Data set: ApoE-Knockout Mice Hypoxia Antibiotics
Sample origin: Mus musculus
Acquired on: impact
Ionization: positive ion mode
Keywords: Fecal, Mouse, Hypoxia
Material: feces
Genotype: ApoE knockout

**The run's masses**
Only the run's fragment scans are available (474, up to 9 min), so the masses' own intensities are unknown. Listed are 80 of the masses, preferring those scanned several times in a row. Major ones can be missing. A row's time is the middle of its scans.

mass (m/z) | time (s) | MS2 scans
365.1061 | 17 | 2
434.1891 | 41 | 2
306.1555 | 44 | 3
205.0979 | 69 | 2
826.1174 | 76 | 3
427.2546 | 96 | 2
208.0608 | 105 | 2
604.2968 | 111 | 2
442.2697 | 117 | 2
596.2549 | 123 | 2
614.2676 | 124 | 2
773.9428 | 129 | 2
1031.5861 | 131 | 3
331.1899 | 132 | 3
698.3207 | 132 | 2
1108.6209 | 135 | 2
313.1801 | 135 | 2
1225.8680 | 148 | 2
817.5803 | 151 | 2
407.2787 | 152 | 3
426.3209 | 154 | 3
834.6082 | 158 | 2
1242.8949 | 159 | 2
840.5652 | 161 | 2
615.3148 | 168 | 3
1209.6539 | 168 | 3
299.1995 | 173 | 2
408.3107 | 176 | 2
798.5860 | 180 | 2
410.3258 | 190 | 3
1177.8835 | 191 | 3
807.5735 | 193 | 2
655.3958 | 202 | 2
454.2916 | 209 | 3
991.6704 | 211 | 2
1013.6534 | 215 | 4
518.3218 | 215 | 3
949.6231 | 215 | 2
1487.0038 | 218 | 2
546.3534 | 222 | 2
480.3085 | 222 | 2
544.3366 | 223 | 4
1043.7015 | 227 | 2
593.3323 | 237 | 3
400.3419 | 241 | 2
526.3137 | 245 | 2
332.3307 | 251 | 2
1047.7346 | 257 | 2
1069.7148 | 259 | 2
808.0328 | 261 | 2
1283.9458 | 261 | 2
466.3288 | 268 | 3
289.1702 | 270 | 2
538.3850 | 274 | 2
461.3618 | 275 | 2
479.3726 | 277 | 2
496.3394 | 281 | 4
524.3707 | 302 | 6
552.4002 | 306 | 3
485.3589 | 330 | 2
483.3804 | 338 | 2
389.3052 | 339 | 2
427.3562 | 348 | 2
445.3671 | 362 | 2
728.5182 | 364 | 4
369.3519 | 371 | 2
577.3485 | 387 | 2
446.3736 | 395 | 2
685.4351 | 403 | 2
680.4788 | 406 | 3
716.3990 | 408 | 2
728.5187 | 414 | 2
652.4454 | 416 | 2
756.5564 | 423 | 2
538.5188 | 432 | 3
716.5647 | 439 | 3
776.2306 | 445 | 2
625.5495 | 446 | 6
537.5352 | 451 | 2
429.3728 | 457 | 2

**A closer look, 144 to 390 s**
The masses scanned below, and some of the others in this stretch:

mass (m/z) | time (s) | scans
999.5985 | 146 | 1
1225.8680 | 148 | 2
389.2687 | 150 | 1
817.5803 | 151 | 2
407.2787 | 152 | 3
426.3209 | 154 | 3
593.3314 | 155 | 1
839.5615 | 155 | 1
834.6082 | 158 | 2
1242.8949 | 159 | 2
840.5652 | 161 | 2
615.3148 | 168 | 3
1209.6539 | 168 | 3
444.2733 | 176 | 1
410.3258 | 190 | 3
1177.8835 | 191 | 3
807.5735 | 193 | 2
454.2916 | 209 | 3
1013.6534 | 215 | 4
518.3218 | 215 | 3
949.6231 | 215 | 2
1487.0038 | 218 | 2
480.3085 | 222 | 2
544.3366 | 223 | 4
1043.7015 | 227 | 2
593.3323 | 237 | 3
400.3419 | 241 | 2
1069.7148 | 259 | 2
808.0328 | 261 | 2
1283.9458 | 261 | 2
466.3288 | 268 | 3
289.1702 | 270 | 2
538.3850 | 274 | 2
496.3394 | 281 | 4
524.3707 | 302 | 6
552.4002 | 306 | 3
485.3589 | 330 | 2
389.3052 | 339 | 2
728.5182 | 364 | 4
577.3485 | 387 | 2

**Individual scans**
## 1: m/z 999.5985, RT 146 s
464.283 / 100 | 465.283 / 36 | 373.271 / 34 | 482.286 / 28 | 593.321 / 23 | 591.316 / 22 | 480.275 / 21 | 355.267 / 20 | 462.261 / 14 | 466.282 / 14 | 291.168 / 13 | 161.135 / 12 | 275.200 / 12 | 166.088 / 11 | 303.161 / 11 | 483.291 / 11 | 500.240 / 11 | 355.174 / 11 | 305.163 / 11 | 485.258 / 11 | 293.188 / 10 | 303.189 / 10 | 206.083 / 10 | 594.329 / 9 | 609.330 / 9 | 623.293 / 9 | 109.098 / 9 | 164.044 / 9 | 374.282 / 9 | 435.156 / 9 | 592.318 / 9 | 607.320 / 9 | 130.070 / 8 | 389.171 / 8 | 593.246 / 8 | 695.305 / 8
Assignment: Ion formula probably C52H91N2O12S2+. Estimated probability 0.74.
Chance of each structure for C26H45NO6S [2M+H]+: CC(CCC(=O)O)C1CCC2C3C(O)CC4CC(NCCS(=O)(=O)O)CCC4(C)C3CCC12C, p=11%; none of these, p=89%
Assigned peaks: 161.135 C9H21S+; 206.083 C11H12NO3+; 275.200 C18H27O2+; 303.189 C18H27N2S+; 355.267 C21H39O2S+; 593.321 C29H53O8S2+

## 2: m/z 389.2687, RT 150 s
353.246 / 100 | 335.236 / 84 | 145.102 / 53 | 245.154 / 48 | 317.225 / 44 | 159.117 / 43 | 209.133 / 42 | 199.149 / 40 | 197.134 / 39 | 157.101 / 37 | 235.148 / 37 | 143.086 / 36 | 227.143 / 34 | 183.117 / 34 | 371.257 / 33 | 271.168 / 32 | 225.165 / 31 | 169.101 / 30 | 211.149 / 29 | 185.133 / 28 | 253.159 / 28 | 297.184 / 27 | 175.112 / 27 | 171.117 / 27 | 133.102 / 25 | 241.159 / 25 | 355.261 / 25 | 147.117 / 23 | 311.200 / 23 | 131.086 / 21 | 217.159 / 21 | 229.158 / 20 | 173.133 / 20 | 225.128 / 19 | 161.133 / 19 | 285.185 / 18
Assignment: Composition C24H37O4+; not identified further. May be an in-source fragment. Estimated probability 1.00.
Assigned peaks: 131.086 C10H11+; 133.102 C10H13+; 143.086 C11H11+; 145.102 C11H13+; 147.117 C11H15+; 157.101 C12H13+; 159.117 C12H15+; 161.133 C12H17+; 169.101 C13H13+; 171.117 C13H15+; 173.133 C13H17+; 175.112 C12H15O+; 183.117 C14H15+; 185.133 C14H17+; 197.134 C15H17+; 199.149 C15H19+; 209.133 C16H17+; 211.149 C16H19+; 217.159 C15H21O+; 225.165 C17H21+; 227.143 C16H19O+; 229.158 C16H21O+; 241.159 C17H21O+; 245.154 C16H21O2+; 271.168 C18H23O2+; 285.185 C19H25O2+; 311.200 C21H27O2+; 317.225 C24H29+; 335.236 C24H31O+ loss of 3 H2O; 353.246 C24H33O2+ loss of 2 H2O; 371.257 C24H35O3+ loss of H2O

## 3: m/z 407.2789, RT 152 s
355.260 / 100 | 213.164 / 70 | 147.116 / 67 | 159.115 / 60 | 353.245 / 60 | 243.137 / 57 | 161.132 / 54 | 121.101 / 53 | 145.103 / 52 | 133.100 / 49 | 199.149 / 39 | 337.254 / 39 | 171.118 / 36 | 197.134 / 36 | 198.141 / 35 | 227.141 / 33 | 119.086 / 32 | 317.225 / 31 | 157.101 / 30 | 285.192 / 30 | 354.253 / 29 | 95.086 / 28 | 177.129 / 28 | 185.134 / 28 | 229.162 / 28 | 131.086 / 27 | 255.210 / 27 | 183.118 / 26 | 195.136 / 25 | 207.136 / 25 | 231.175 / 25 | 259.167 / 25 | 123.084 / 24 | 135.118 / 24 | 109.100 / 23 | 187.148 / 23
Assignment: Composition C24H39O5+; not identified further. Estimated probability 1.00.
Assigned peaks: 95.086 C7H11+; 119.086 C9H11+; 121.101 C9H13+; 131.086 C10H11+; 135.118 C10H15+; 145.103 C11H13+; 147.116 C11H15+; 157.101 C12H13+; 161.132 C12H17+; 171.118 C13H15+; 177.129 C12H17O+; 183.118 C14H15+; 187.148 C14H19+; 197.134 C15H17+; 198.141 C15H18+•; 199.149 C15H19+; 213.164 C16H21+; 231.175 C16H23O+; 255.210 C19H27+; 317.225 C24H29+; 353.245 C24H33O2+ loss of 3 H2O; 354.253 C24H34O2+•

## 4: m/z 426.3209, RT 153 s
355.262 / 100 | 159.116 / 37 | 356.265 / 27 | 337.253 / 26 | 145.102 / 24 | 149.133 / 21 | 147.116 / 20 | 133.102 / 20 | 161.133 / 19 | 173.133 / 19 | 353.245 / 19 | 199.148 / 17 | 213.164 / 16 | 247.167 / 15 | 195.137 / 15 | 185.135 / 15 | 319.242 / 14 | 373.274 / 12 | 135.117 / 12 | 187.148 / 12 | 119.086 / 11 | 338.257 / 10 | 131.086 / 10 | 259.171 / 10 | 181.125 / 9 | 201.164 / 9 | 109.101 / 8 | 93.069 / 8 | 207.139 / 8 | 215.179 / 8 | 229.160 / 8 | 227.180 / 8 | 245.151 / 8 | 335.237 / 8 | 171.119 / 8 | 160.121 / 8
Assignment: Likely Muricholic acid, CC(CCC(=O)O)C1CCC2C3C(O)C(O)C4CC(O)CCC4(C)C3CCC12C (C24H40O5, [M+NH4]+). Estimated probability 0.71.
Chance of each structure for C24H40O5 [M+NH4]+: Muricholic acid, CC(CCC(=O)O)C1CCC2C3C(O)C(O)C4CC(O)CCC4(C)C3CCC12C, p=71%; CC(CCC(=O)O)C1CCC2C3C(O)CC4CC(O)CCC4(C)C3C(O)CC12C, p=5%; none of these, p=24%
Assigned peaks: 93.069 C7H9+; 109.101 C8H13+; 119.086 C9H11+; 131.086 C10H11+; 133.102 C10H13+; 135.117 C10H15+; 145.102 C11H13+; 147.116 C11H15+; 149.133 C11H17+; 159.116 C12H15+; 161.133 C12H17+; 173.133 C13H17+; 187.148 C14H19+; 195.137 C12H19O2+; 199.148 C15H19+; 201.164 C15H21+; 207.139 C13H19O2+; 213.164 C16H21+; 215.179 C16H23+; 227.180 C17H23+; 229.160 C16H21O+; 337.253 C24H33O+; 355.262 C24H35O2+; 373.274 C24H37O3+ loss of 2 H2O + NH3

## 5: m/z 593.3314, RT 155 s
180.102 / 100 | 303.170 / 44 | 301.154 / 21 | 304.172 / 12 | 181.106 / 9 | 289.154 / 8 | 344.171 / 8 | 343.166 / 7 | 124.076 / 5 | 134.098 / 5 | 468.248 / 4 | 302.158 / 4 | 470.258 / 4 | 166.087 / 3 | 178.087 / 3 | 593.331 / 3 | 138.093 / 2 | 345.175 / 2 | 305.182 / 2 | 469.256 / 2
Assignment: C33H45N4O6+; most likely C33H44N4O6 as [M+H]+. No structure assigned. Estimated probability 0.96.
Chance of each structure for C33H44N4O6 [M+H]+: Urobilinogen, CCC1=C(C)C(Cc2[nH]c(Cc3[nH]c(CC4NC(=O)C(C)=C4CC)c(C)c3CCC(=O)O)c(CCC(=O)O)c2C)NC1=O, p=47%; CCC1=C(C)C(Cc2[nH]c(Cc3[nH]c(CC4NC(=O)C(CC)=C4C)c(C)c3CCC(=O)O)c(CCC(=O)O)c2C)NC1=O, p=14%; none of these, p=39%
Assigned peaks: 124.076 C7H10NO+; 180.102 C10H14NO2+; 289.154 C16H21N2O3+; 301.154 C17H21N2O3+; 303.170 C17H23N2O3+; 343.166 C19H23N2O4+; 468.248 C26H34N3O5+; 593.331 C33H45N4O6+ (precursor)

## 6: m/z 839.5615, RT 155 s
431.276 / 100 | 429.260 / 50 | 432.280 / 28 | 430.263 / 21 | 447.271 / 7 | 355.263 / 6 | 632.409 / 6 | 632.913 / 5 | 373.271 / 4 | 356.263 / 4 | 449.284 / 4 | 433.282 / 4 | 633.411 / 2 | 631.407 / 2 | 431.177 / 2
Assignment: Comes out with scan 4, and the two masses fit one molecule, C24H40O5, as [M+NH4]+ there and [2M+Na]+ here. The ion is then C48H80NaO10+.
Assigned peaks: 373.271 C22H38NaO3+

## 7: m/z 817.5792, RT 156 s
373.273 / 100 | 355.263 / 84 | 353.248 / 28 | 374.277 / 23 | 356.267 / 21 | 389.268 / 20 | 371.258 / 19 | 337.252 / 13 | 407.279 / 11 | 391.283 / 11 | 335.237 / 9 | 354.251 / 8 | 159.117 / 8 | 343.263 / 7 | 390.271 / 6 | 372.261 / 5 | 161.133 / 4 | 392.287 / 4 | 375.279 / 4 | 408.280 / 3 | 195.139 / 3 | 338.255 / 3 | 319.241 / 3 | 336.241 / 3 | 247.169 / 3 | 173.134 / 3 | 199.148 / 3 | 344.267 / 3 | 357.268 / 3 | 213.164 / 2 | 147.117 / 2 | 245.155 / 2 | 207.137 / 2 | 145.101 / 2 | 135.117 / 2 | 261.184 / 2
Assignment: Elutes with scan 4, and the two masses fit one molecule, C24H40O5, as [M+NH4]+ there and [2M+H]+ here. So this ion is probably C48H81O10+.
Assigned peaks: 159.117 C12H15+; 335.237 C24H31O+; 337.252 C24H33O+; 343.263 C23H35O2+; 353.248 C24H33O2+; 355.263 C24H35O2+; 371.258 C24H35O3+; 373.273 C24H37O3+; 389.268 C24H37O4+; 391.283 C24H39O4+; 407.279 C24H39O5+

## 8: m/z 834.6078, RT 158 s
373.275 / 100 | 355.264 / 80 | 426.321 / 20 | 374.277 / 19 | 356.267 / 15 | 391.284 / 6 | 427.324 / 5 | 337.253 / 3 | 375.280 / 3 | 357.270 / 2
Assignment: Comes out with scan 4, and the two masses fit one molecule, C24H40O5, as [M+NH4]+ there and [2M+NH4]+ here. That would make the ion C48H84NO10+.
Assigned peaks: 355.264 C24H35O2+; 373.275 C24H37O3+; 391.284 C24H39O4+; 426.321 C24H44NO5+

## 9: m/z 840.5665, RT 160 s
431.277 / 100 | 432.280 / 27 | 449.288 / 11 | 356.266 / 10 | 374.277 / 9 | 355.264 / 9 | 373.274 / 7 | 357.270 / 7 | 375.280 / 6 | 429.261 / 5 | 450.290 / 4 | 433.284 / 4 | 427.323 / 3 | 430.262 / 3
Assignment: Ion formula probably C48H80NaO10+. What was isolated is the M+1 isotope of that ion. Estimated probability 0.89.

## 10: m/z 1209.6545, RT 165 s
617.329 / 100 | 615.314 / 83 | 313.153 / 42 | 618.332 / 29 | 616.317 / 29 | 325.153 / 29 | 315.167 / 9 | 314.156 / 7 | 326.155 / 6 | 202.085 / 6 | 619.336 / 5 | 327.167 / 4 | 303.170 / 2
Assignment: Ion formula probably C66H88N8NaO12+. What was isolated is the M+2 isotope of that ion.

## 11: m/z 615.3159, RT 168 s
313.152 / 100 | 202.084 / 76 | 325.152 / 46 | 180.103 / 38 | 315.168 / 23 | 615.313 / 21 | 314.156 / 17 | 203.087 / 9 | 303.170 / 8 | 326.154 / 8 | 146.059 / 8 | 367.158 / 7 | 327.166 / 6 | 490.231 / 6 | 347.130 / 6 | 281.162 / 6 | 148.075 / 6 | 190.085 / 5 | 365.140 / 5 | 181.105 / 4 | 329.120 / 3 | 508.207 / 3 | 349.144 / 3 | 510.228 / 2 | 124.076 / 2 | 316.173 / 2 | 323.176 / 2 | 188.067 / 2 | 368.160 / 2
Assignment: [M+Na]+ of C33H44N4O6; best candidate, uncertain: Urobilinogen, CCC1=C(C)C(Cc2[nH]c(Cc3[nH]c(CC4NC(=O)C(C)=C4CC)c(C)c3CCC(=O)O)c(CCC(=O)O)c2C)NC1=O. Estimated probability 0.56.
Chance of each structure for C33H44N4O6 [M+Na]+: Urobilinogen, CCC1=C(C)C(Cc2[nH]c(Cc3[nH]c(CC4NC(=O)C(C)=C4CC)c(C)c3CCC(=O)O)c(CCC(=O)O)c2C)NC1=O, p=56%; CCC1=C(C)C(Cc2[nH]c(Cc3[nH]c(CC4NC(=O)C(CC)=C4C)c(C)c3CCC(=O)O)c(CCC(=O)O)c2C)NC1=O, p=16%; none of these, p=28%
Assigned peaks: 148.075 C9H10NO+; 180.103 C10H14NO2+; 202.084 C10H13NNaO2+; 347.130 C22H19O4+; 367.158 C14H24N4NaO6+; 615.313 C33H44N4NaO6+ (precursor)

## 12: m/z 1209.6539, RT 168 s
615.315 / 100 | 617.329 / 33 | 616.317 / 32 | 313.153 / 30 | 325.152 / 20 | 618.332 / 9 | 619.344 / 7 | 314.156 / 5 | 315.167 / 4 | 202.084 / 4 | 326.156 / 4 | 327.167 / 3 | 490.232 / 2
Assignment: Ion formula probably C66H88N8NaO12+. What was isolated is the M+2 isotope of that ion.

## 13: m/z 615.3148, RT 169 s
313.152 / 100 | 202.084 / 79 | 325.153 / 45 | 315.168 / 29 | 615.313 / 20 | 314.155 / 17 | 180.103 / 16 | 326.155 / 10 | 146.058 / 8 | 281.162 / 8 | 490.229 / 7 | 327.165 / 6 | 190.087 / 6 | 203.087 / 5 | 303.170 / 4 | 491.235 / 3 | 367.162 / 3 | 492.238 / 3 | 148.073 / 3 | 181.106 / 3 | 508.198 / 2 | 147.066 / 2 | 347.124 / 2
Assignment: [M+Na]+ of C33H44N4O6; best candidate, uncertain: Urobilinogen, CCC1=C(C)C(Cc2[nH]c(Cc3[nH]c(CC4NC(=O)C(C)=C4CC)c(C)c3CCC(=O)O)c(CCC(=O)O)c2C)NC1=O. Estimated probability 0.57.
Chance of each structure for C33H44N4O6 [M+Na]+: Urobilinogen, CCC1=C(C)C(Cc2[nH]c(Cc3[nH]c(CC4NC(=O)C(C)=C4CC)c(C)c3CCC(=O)O)c(CCC(=O)O)c2C)NC1=O, p=57%; CCC1=C(C)C(Cc2[nH]c(Cc3[nH]c(CC4NC(=O)C(CC)=C4C)c(C)c3CCC(=O)O)c(CCC(=O)O)c2C)NC1=O, p=16%; none of these, p=27%
Assigned peaks: 146.058 C7H9NNaO+; 180.103 C10H14NO2+; 190.087 C11H12NO2+; 202.084 C10H13NNaO2+; 490.229 C26H33N3NaO5+; 615.313 C33H44N4NaO6+ (precursor)

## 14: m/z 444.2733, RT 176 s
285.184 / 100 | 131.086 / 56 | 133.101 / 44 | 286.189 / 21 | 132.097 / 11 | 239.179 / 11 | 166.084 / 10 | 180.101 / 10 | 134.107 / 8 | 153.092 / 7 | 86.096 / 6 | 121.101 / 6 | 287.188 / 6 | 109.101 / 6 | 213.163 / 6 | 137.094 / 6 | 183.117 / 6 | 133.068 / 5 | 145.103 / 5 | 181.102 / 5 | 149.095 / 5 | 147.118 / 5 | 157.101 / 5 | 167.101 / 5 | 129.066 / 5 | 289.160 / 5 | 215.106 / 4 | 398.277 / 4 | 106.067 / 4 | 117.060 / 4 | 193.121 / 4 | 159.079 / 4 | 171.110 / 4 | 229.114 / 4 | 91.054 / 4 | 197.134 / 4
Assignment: Ion formula probably C26H38NO5+. A better scan would help confirm this. Estimated probability 0.78.
Assigned peaks: 86.096 C5H12N+; 109.101 C8H13+; 121.101 C9H13+; 131.086 C10H11+; 133.101 C10H13+; 145.103 C11H13+; 147.118 C11H15+; 149.095 C10H13O+; 153.092 C9H13O2+; 157.101 C12H13+; 180.101 C10H14NO2+; 181.102 C14H13+; 183.117 C14H15+; 193.121 C12H17O2+; 213.163 C16H21+; 215.106 C14H15O2+; 239.179 C18H23+; 285.184 C19H25O2+

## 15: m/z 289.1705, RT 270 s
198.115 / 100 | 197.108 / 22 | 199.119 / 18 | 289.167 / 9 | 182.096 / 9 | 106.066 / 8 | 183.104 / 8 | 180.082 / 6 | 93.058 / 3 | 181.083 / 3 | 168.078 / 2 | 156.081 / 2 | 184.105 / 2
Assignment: [M+H]+ of C20H20N2; best candidate, uncertain: DTPD, Cc1ccccc1Nc1ccc(Nc2ccccc2C)cc1. Estimated probability 0.68. Likely class: Benzene and substituted derivatives.
Chance of each structure for C20H20N2 [M+H]+: DTPD, Cc1ccccc1Nc1ccc(Nc2ccccc2C)cc1, p=68%; 1-N,4-N-bis(4-methylphenyl)benzene-1,4-diamine, Cc1ccc(Nc2ccc(Nc3ccc(C)cc3)cc2)cc1, p=8%; 1-N,4-N-bis(3-methylphenyl)benzene-1,4-diamine, Cc1cccc(Nc2ccc(Nc3cccc(C)c3)cc2)c1, p=3%; none of these, p=21%
Assigned peaks: 106.066 C7H8N+; 180.082 C13H10N+; 182.096 C13H12N+; 197.108 C13H13N2+ loss of C7H8; 198.115 C13H14N2+•; 289.167 C20H21N2+ (precursor)

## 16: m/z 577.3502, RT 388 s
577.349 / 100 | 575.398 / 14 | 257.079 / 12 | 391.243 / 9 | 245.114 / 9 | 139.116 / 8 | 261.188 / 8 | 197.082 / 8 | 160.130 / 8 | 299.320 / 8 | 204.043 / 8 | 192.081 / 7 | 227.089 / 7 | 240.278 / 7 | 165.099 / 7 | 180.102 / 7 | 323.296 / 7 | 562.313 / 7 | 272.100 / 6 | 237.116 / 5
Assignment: Ion formula probably C34H50NaO6+. Another ion of the same compound would help confirm this.

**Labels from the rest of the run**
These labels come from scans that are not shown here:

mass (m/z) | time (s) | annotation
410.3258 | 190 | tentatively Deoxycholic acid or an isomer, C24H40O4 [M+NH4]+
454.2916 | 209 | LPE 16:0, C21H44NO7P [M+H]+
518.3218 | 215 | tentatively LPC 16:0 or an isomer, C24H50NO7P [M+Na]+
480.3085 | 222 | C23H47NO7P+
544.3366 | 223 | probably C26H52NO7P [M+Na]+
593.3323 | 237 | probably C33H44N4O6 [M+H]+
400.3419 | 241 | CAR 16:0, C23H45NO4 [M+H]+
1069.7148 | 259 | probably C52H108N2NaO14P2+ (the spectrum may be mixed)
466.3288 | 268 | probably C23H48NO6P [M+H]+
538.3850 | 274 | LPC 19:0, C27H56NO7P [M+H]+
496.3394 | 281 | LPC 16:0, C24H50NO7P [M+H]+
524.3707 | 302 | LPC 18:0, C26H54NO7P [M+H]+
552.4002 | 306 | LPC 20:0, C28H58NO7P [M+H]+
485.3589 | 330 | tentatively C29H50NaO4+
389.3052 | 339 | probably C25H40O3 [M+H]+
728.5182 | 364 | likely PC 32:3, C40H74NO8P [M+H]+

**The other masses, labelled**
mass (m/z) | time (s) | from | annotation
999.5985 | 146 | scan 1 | tentatively C52H91N2O12S2+
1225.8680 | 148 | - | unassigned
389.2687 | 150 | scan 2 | C24H37O4+
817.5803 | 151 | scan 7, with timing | probably [2M+H]+ of the molecule that gives 426.3209 (likely Muricholic acid)
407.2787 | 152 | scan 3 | C24H39O5+
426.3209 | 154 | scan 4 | likely Muricholic acid, C24H40O5 [M+NH4]+
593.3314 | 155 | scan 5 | probably C33H44N4O6 [M+H]+
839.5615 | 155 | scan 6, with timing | probably [2M+Na]+ of the molecule that gives 426.3209 (likely Muricholic acid)
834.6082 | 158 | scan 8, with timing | probably [2M+NH4]+ of the molecule that gives 426.3209 (likely Muricholic acid)
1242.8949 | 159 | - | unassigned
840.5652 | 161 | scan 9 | perhaps an isotope peak of C48H80NaO10+
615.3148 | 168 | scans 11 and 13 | tentatively Urobilinogen, C33H44N4O6 [M+Na]+
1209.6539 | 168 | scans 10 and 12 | perhaps an isotope peak of C66H88N8NaO12+
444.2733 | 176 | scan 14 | tentatively C26H38NO5+
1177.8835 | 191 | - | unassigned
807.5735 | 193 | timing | probably [2M+Na]+ of the molecule that gives 410.3258 (tentatively Deoxycholic acid or an isomer)
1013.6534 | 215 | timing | probably [2M+Na]+ of the molecule that gives 518.3218 (tentatively LPC 16:0 or an isomer)
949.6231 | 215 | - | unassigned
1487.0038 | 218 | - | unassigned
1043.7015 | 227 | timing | probably [2M+H]+ of the molecule that gives 544.3366 (C26H52NO7P)
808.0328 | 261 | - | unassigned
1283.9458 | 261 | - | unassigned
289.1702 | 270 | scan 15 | tentatively DTPD, C20H20N2 [M+H]+, usually a lab contaminant
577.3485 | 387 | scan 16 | tentatively C34H50NaO6+

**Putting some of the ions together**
- At 154 s, 4 masses probably come from one molecule, likely Muricholic acid (C24H40O5): 426.3209 [M+NH4]+, 817.5803 [2M+H]+, 839.5615 [2M+Na]+ and 834.6082 [2M+NH4]+.
- At 190 s, 2 masses probably come from one molecule, tentatively Deoxycholic acid or an isomer (C24H40O4): 410.3258 [M+NH4]+ and 807.5735 [2M+Na]+.
- At 215 s, 2 masses probably come from one molecule, tentatively LPC 16:0 or an isomer (C24H50NO7P): 518.3218 [M+Na]+ and 1013.6534 [2M+Na]+.
- At 223 s, 2 masses probably come from one molecule, C26H52NO7P: 544.3366 [M+Na]+ and 1043.7015 [2M+H]+.